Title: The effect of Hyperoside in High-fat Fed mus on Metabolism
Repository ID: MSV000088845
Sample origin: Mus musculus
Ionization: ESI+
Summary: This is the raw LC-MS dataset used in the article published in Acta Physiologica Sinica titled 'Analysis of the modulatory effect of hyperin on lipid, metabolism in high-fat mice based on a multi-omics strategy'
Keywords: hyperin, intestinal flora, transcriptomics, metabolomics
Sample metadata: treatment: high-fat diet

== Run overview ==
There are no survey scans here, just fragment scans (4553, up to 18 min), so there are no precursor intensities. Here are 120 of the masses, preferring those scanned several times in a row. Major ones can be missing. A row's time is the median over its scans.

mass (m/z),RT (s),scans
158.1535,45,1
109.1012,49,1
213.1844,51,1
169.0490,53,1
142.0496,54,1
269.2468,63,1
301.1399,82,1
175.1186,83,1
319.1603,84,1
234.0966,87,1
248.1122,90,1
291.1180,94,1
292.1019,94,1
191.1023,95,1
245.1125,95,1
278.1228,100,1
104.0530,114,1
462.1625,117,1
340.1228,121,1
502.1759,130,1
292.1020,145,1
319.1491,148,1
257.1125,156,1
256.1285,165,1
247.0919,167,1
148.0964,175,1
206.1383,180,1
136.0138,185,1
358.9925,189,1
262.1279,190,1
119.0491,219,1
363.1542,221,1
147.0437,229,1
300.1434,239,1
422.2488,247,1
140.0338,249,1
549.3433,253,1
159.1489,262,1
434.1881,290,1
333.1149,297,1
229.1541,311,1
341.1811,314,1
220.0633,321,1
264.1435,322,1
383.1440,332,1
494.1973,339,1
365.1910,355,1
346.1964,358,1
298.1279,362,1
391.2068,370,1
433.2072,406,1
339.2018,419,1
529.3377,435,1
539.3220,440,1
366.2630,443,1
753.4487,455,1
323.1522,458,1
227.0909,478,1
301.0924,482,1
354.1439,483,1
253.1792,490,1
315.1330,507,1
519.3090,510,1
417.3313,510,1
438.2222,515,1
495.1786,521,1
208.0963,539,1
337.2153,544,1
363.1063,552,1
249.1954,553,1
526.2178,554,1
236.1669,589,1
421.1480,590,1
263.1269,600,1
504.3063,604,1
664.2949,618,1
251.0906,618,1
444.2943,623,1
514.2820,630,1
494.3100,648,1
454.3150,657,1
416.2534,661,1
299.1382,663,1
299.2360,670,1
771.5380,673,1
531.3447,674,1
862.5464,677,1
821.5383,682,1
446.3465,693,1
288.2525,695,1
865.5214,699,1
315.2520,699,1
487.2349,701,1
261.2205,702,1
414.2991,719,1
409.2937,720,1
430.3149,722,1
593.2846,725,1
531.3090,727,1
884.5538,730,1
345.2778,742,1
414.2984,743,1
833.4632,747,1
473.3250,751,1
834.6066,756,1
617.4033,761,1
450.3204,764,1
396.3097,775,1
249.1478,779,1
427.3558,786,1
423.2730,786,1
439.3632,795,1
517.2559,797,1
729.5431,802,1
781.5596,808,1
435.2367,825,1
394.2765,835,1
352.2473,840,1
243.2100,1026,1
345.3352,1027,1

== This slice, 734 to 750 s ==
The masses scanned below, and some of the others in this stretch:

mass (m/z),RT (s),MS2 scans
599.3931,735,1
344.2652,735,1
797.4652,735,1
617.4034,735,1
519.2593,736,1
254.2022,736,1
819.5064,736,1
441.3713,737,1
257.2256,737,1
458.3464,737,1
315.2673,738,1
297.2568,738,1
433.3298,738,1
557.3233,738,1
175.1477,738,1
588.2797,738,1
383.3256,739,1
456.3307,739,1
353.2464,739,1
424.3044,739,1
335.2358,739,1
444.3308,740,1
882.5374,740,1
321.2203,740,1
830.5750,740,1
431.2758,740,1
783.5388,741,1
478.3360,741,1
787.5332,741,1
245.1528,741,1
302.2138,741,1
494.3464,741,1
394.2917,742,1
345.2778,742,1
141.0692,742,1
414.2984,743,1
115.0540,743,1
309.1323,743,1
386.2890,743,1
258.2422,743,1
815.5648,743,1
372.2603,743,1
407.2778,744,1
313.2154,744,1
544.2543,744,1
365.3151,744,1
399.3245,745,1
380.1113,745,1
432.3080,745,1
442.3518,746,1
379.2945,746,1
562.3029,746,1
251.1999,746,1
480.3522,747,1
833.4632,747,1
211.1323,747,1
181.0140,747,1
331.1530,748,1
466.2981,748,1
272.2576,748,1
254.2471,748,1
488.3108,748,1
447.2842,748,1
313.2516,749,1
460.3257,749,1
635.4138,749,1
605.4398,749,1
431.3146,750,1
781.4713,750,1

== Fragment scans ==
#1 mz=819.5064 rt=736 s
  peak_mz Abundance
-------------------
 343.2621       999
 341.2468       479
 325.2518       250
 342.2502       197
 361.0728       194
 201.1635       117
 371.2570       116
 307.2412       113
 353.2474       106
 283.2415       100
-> Unknown.

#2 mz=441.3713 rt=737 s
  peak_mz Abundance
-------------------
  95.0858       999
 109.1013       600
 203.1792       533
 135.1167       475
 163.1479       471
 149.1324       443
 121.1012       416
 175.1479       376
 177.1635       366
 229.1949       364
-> Fragments: 203.1792 C15H23+, 135.1167 C10H15+, 109.1013 C8H13+, 95.0858 C7H11+. Composition C30H49O2+; not identified further. Class: Prenol lipids.

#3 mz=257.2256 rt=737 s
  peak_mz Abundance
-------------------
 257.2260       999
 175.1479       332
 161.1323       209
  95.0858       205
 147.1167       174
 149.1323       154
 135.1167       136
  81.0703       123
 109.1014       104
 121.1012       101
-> Assigned ions: 175.1479 C13H19+, 161.1323 C12H17+, 95.0858 C7H11+. Composition C19H29+; not identified further. Class: Steroids and steroid derivatives.

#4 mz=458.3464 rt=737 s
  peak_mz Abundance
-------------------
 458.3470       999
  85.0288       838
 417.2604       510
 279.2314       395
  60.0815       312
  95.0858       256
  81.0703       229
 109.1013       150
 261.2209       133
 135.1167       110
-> Assigned ions: 279.2314 C18H31O2+, 85.0288 C4H5O2+, 60.0815 C3H10N+. acylcarnitine; CAR 18:1;O2; C25H47NO6; [M+H]+.

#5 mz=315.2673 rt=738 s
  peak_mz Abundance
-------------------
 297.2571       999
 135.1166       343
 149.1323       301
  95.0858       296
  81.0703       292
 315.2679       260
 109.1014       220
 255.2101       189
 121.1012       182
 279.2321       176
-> Fragment formulas: 297.2571 C22H33+, 135.1166 C10H15+. Composition C22H35O+; not identified further. Class: Steroids and steroid derivatives.

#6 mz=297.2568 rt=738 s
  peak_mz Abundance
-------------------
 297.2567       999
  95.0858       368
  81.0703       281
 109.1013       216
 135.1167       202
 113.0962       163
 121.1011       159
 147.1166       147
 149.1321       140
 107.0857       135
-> Fragments: 135.1167 C10H15+, 109.1013 C8H13+, 95.0858 C7H11+, 81.0703 C6H9+. Composition C22H33+; not identified further.

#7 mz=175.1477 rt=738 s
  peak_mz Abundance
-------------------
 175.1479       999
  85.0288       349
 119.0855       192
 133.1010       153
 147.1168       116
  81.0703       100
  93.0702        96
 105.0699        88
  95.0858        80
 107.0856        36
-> Peaks explained: 147.1168 C11H15+, 133.1010 C10H13+, 119.0855 C9H11+. Composition C13H19+; not identified further.

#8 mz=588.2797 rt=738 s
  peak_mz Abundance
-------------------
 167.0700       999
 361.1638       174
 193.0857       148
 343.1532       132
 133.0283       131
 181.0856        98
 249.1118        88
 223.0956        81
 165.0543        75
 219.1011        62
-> Assigned ions: 361.1638 C20H25O6+, 343.1532 C20H23O5+, 193.0857 C11H13O3+, 167.0700 C9H11O3+. Likely formula C31H38O10 ([M+NH4]+, ion C31H42NO10+).

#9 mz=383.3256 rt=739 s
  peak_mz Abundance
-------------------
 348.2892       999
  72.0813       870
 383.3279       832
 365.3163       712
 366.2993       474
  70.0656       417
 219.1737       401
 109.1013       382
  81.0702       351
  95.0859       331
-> Assigned ions: 365.3163 C22H41N2O2+, 348.2892 C22H38NO2+, 72.0813 C4H10N+. Likely formula C22H42N2O3 ([M+H]+, ion C22H43N2O3+).

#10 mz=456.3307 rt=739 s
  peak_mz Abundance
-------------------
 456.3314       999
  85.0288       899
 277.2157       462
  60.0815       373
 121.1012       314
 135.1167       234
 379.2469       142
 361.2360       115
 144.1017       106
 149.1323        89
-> Peaks explained: 277.2157 C18H29O2+, 85.0288 C4H5O2+. acylcarnitine; CAR 18:2;O2; C25H45NO6; [M+H]+.

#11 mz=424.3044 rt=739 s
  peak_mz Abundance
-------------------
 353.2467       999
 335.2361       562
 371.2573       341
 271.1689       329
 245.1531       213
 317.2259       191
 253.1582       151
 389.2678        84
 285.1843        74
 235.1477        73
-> Assigned product ions: 389.2678 C24H37O4+, 371.2573 C24H35O3+, 353.2467 C24H33O2+, 335.2361 C24H31O+. Tentatively 7-Ketodeoxycholic acid, CC(CCC(=O)O)C1CCC2C3C(=O)CC4CC(O)CCC4(C)C3CC(O)C12C (C24H38O5, [M+NH4]+). Class: Steroids and steroid derivatives.
Candidates for C24H38O5 [M+NH4]+, with the chance of each:
- 7-Ketodeoxycholic acid, CC(CCC(=O)O)C1CCC2C3C(=O)CC4CC(O)CCC4(C)C3CC(O)C12C, p=0.66
- none of these, p=0.34

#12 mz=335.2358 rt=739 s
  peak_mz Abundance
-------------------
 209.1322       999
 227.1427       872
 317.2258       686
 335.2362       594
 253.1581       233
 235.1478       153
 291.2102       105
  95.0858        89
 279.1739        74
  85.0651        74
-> Fragment formulas: 317.2258 C24H29+, 253.1581 C18H21O+, 227.1427 C16H19O+, 209.1322 C16H17+. Ion formula probably C24H31O+.

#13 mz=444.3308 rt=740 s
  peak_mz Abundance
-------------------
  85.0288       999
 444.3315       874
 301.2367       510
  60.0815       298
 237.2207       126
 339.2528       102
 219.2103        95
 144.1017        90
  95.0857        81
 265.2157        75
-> Fragments are those of a acylcarnitine. Mass fits CAR 17:1;O2, C24H45NO6, as [M+H]+. Only the carbons, unsaturation and extra oxygens of the chain are known.

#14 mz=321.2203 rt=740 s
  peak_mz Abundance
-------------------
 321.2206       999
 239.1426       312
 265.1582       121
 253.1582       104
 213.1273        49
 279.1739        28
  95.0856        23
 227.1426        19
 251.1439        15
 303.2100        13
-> Fragments: 279.1739 C20H23O+, 265.1582 C19H21O+, 253.1582 C18H21O+, 239.1426 C17H19O+, 213.1273 C15H17O+, 95.0856 C7H11+. Ion formula probably C23H29O+.

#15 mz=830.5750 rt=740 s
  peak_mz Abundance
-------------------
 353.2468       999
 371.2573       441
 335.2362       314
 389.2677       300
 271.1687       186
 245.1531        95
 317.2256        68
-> Appears at about the same time as scan 11, and the two masses fit one molecule, C24H38O5, as [M+NH4]+ there and [2M+NH4]+ here. Tentatively 7-Ketodeoxycholic acid, CC(CCC(=O)O)C1CCC2C3C(=O)CC4CC(O)CCC4(C)C3CC(O)C12C (C24H38O5, [2M+NH4]+). Class: Steroids and steroid derivatives. Another ion of the same compound would help confirm this.

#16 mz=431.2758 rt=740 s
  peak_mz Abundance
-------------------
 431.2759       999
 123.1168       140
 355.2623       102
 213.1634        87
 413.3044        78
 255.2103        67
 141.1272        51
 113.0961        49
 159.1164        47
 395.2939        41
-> Fragments: 355.2623 C24H35O2+, 255.2103 C19H27+, 213.1634 C16H21+, 123.1168 C9H15+. [M+Na]+ of C24H40O5: cholic acid, CC(CCC(=O)O)C1CCC2C3C(O)CC4CC(O)CCC4(C)C3CC(O)C12C, or an isomer much like it. Class: Steroids and steroid derivatives.
Candidates for C24H40O5 [M+Na]+, with the chance of each:
- cholic acid, CC(CCC(=O)O)C1CCC2C3C(O)CC4CC(O)CCC4(C)C3CC(O)C12C, p=0.48
- avicholic acid, CC(CCC(=O)O)C1C(O)CC2C3C(O)CC4CC(O)CCC4(C)C3CCC21C, p=0.09
- CC(CCC(=O)O)C1CCC2C3C(O)CC4CC(O)CCC4(C)C3C(O)CC12C, p=0.06
- 3alpha,11beta,12beta-Trihydroxy-5beta-cholan-24-oic Acid, CC(CCC(=O)O)C1CCC2C3CCC4CC(O)CCC4(C)C3C(O)C(O)C12C, p=0.06
- 3alpha,12alpha,16alpha-Trihydroxy-5beta-cholan-24-oic Acid, CC(CCC(=O)O)C1C(O)CC2C3CCC4CC(O)CCC4(C)C3CC(O)C21C, p=0.05
- none of these, p=0.26

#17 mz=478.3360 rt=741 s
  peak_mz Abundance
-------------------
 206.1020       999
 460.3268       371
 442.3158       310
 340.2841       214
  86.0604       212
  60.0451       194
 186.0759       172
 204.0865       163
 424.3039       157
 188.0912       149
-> Fragment formulas: 460.3268 C24H46NO7+, 206.1020 C8H16NO5+. Likely formula C24H47NO8 ([M+H]+, ion C24H48NO8+).

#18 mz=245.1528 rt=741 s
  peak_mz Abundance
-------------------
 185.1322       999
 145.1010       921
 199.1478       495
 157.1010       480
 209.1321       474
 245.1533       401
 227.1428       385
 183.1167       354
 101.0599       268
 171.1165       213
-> Fragments: 199.1478 C15H19+, 185.1322 C14H17+, 145.1010 C11H13+. Composition C16H21O2+; not identified further.

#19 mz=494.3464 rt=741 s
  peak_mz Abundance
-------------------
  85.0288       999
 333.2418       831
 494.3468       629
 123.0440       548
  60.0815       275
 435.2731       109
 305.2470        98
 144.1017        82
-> Fragments: 435.2731 C25H39O6+, 333.2418 C21H33O3+, 305.2470 C20H33O2+, 123.0440 C7H7O2+, 85.0288 C4H5O2+, 60.0815 C3H10N+. CAR 21:4;O2, C28H47NO6, [M+H]+; acylcarnitine by its class-specific fragments.

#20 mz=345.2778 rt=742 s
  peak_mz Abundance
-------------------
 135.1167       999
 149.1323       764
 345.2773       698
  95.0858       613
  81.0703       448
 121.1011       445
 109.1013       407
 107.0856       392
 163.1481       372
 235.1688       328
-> Fragments: 149.1323 C11H17+, 135.1167 C10H15+, 95.0858 C7H11+, 81.0703 C6H9+. Composition C23H37O2+; not identified further. Class: Steroids and steroid derivatives.
Candidates, with the chance of each:
- CC(CCC(=O)O)C1CCC2C1CCC1C2CCC2CC(O)CCC21C as [M+H-H2O]+, p=0.13
- CC(CCC(=O)O)C1CCC2C3CCC4CC(O)CCC4C3CCC12C as [M+H-H2O]+, p=0.09
- Cardanolide, CC12CCCCC1CCC1C2CCC2(C)C(C3COC(=O)C3)CCC12 as [M+H]+, p=0.03
- none of these, p=0.75

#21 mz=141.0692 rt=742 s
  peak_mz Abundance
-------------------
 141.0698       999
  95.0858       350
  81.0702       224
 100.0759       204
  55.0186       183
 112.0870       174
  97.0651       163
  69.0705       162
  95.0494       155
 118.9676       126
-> No annotation.

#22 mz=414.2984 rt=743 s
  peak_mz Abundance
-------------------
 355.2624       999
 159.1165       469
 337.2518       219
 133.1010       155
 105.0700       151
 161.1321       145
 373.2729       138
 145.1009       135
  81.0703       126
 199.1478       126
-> Ion formula probably C26H40NO3+. Another ion of the same compound would help confirm this.

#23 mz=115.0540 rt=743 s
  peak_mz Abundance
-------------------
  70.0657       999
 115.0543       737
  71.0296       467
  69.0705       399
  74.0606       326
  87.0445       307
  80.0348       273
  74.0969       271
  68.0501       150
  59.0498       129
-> No confident match or formula.

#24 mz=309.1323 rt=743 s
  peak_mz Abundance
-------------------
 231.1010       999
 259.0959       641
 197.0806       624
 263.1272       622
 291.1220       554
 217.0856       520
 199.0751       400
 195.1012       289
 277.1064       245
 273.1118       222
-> Peaks explained: 259.0959 C15H15O4+, 231.1010 C14H15O3+, 197.0806 C10H13O4+. Likely formula C16H20O6 ([M+H]+, ion C16H21O6+). Class: Prenol lipids.

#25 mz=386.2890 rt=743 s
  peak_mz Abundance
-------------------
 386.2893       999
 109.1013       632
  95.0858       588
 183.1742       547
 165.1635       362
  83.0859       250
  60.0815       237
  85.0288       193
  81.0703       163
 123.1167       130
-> Assigned product ions: 183.1742 C12H23O+, 109.1013 C8H13+, 95.0858 C7H11+. Likely formula C21H39NO5 ([M+H]+, ion C21H40NO5+).

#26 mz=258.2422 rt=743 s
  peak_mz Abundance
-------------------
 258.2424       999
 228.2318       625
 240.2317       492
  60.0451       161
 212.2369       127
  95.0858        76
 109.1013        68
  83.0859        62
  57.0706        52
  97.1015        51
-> Peaks explained: 240.2317 C15H30NO+, 228.2318 C14H30NO+, 60.0451 C2H6NO+. Composition C15H32NO2+; not identified further.

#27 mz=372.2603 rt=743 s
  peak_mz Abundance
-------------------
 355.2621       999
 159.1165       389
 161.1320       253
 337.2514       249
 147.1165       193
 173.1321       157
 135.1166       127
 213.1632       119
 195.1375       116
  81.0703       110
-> Composition C24H35O3+; not identified further. Class: Steroids and steroid derivatives. What was isolated is the M+1 isotope of that ion.

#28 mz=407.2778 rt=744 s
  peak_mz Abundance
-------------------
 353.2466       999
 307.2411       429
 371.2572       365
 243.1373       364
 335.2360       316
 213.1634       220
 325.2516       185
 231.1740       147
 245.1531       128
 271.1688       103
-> Neutral losses: H4O2 (two waters) to 371.2572. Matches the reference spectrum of 3-alpha-7-beta-12-keto. Formula C24H38O5, ion [M+H]+, structure CC(CCC(=O)O)C1CCC2C3C(O)CC4CC(O)CCC4(C)C3CC(=O)C12C. A positional isomer or stereoisomer could give the same spectrum. Compound class: Lipids and lipid-like molecules > Steroids and steroid derivatives.

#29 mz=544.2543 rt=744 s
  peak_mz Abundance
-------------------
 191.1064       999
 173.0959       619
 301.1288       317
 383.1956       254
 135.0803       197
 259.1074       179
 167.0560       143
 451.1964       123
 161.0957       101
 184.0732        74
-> Tentative formulas, best first: C30H34N5O5+ 0.12. By mass alone: 167.0560 C6H7N4O2+, 135.0803 C9H11O+.

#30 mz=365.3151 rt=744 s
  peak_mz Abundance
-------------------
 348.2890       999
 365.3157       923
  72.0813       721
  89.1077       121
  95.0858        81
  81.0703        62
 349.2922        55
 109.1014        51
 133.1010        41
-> Fragment formulas: 348.2890 C22H38NO2+, 109.1014 C8H13+, 95.0858 C7H11+, 89.1077 C4H13N2+, 81.0703 C6H9+, 72.0813 C4H10N+. Tentatively the lipid FA 18:3;O amide of putrescine (C22H40N2O2, [M+H]+).

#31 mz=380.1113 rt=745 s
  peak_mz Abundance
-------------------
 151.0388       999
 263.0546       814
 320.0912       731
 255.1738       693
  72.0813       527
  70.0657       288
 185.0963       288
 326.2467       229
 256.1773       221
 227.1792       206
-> Tentative formulas, best first: C21H18NO6+ 0.17. Neutral losses: C2H4O2 to 320.0912.

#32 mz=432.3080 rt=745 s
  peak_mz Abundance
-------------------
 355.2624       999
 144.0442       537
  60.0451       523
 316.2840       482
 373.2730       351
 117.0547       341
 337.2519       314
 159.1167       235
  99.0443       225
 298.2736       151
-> Assigned product ions: 355.2624 C24H35O2+, 144.0442 C9H6NO+, 60.0451 C2H6NO+. Composition C26H42NO4+; not identified further. Class: Steroids and steroid derivatives.

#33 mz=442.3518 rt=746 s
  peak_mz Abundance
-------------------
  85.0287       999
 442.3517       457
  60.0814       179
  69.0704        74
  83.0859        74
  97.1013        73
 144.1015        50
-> Assigned product ions: 85.0287 C4H5O2+, 60.0814 C3H10N+. Fragments are those of a acylcarnitine. Mass fits CAR 18:1;O, C25H47NO5, as [M+H]+.

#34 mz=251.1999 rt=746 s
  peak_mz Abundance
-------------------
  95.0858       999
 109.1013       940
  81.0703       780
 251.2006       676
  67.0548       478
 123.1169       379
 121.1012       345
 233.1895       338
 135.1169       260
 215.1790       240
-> Fragments: 109.1013 C8H13+, 95.0858 C7H11+. Composition C16H27O2+; not identified further. Class: Fatty Acyls.

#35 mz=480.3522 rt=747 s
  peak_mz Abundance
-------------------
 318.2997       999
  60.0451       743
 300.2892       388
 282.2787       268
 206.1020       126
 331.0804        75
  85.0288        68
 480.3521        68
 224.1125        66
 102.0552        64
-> Fragment formulas: 318.2997 C18H40NO3+, 300.2892 C18H38NO2+, 60.0451 C2H6NO+. Tentatively the lipid HexSPB 18:0;O3 (C24H49NO8, [M+H]+).

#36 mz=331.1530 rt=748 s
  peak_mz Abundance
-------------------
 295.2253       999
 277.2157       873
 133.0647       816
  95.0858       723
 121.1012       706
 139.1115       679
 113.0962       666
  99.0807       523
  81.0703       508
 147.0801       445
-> Peaks explained: 133.0647 C9H9O+, 95.0858 C7H11+. Ion formula probably C19H23O5+.

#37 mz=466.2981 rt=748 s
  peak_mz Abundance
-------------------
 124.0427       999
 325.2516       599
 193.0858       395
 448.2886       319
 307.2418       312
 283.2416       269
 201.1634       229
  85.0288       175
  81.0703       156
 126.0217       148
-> Fragment formulas: 325.2516 C23H33O+, 193.0858 C11H13O3+, 124.0427 C3H10NO2S+. Ion formula probably C26H44NO4S+.

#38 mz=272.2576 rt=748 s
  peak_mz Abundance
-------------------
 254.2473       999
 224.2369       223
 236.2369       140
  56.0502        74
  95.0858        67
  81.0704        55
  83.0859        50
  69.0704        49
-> Assigned ions: 254.2473 C16H32NO+, 236.2369 C16H30N+, 224.2369 C15H30N+, 56.0502 C3H6N+. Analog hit: SPB 17:1;O2 | [M+H]+ | delta -14.0157 | -CH2. Ion C16H34NO2+, neutral C16H33NO2. Reads as one CH2 fewer (demethylated form or lower homolog). Treat the relationship as a lead only.

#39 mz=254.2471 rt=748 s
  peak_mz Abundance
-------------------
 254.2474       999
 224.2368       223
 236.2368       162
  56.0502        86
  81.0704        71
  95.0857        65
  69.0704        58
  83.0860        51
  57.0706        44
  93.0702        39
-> Comes out with scan 38, and together they fit one molecule, C16H33NO2, as [M+H]+ there and [M+H-H2O]+ here. That would make the ion C16H32NO+.

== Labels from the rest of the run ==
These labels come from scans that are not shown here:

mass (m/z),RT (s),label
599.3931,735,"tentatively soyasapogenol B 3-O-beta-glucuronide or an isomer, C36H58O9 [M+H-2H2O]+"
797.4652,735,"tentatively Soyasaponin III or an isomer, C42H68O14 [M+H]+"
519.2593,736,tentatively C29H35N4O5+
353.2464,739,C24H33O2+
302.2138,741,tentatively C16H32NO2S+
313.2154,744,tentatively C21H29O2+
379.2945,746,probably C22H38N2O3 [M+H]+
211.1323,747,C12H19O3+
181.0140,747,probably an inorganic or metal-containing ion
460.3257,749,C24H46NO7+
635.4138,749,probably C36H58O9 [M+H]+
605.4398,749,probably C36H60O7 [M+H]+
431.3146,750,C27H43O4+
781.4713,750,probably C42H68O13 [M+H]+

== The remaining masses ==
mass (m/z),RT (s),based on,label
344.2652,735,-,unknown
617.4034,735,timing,probably [M+H-H2O]+ of the molecule that gives 599.3931 (tentatively soyasapogenol B 3-O-beta-glucuronide or an isomer)
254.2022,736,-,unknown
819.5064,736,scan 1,unknown
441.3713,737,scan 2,C30H49O2+
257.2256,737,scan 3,C19H29+
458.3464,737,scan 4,"CAR 18:1;O2, C25H47NO6 [M+H]+"
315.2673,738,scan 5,C22H35O+
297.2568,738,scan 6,C22H33+
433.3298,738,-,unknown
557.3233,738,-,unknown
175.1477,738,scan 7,C13H19+
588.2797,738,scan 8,probably C31H38O10 [M+NH4]+
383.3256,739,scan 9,probably C22H42N2O3 [M+H]+
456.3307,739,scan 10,"CAR 18:2;O2, C25H45NO6 [M+H]+"
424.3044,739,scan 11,"tentatively 7-Ketodeoxycholic acid, C24H38O5 [M+NH4]+"
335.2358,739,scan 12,tentatively C24H31O+
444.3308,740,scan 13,"CAR 17:1;O2, C24H45NO6 [M+H]+"
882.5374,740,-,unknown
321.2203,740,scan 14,tentatively C23H29O+
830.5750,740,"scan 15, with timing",probably [2M+NH4]+ of the molecule that gives 424.3044 (tentatively 7-Ketodeoxycholic acid)
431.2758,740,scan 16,"cholic acid or an isomer, C24H40O5 [M+Na]+"
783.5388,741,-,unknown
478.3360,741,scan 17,probably C24H47NO8 [M+H]+
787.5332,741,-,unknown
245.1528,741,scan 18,C16H21O2+
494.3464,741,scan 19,"CAR 21:4;O2, C28H47NO6 [M+H]+"
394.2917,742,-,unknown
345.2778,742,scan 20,C23H37O2+
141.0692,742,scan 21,unknown
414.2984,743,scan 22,tentatively C26H40NO3+
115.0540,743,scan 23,unknown
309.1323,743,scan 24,probably C16H20O6 [M+H]+
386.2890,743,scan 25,probably C21H39NO5 [M+H]+
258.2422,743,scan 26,C15H32NO2+
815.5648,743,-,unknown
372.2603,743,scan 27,perhaps an isotope peak of C24H35O3+
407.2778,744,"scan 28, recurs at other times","putatively 3-alpha-7-beta-12-keto, C24H38O5 [M+H]+ (perhaps background, or a peak's tail)"
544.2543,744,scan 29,unknown
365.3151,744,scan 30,"tentatively FA 18:3;O amide of putrescine, C22H40N2O2 [M+H]+"
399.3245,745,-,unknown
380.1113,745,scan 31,unknown
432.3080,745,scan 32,C26H42NO4+
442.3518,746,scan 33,"CAR 18:1;O, C25H47NO5 [M+H]+"
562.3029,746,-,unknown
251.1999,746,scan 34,C16H27O2+
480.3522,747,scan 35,"tentatively HexSPB 18:0;O3, C24H49NO8 [M+H]+"
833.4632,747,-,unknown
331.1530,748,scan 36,tentatively C19H23O5+
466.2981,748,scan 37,tentatively C26H44NO4S+
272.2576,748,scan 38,probably C16H33NO2 [M+H]+
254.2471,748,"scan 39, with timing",probably [M+H-H2O]+ of the molecule that gives 272.2576 (C16H33NO2)
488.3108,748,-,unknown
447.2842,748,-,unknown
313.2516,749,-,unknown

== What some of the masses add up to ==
- At 735 s, 2 masses probably come from one molecule, tentatively soyasapogenol B 3-O-beta-glucuronide or an isomer (C36H58O9): 599.3931 [M+H-2H2O]+ and 617.4034 [M+H-H2O]+.
- At 739 s, 2 masses probably come from one molecule, tentatively 7-Ketodeoxycholic acid (C24H38O5): 424.3044 [M+NH4]+ and 830.5750 [2M+NH4]+.
- At 748 s, 2 masses probably come from one molecule, C16H33NO2: 272.2576 [M+H]+ and 254.2471 [M+H-H2O]+.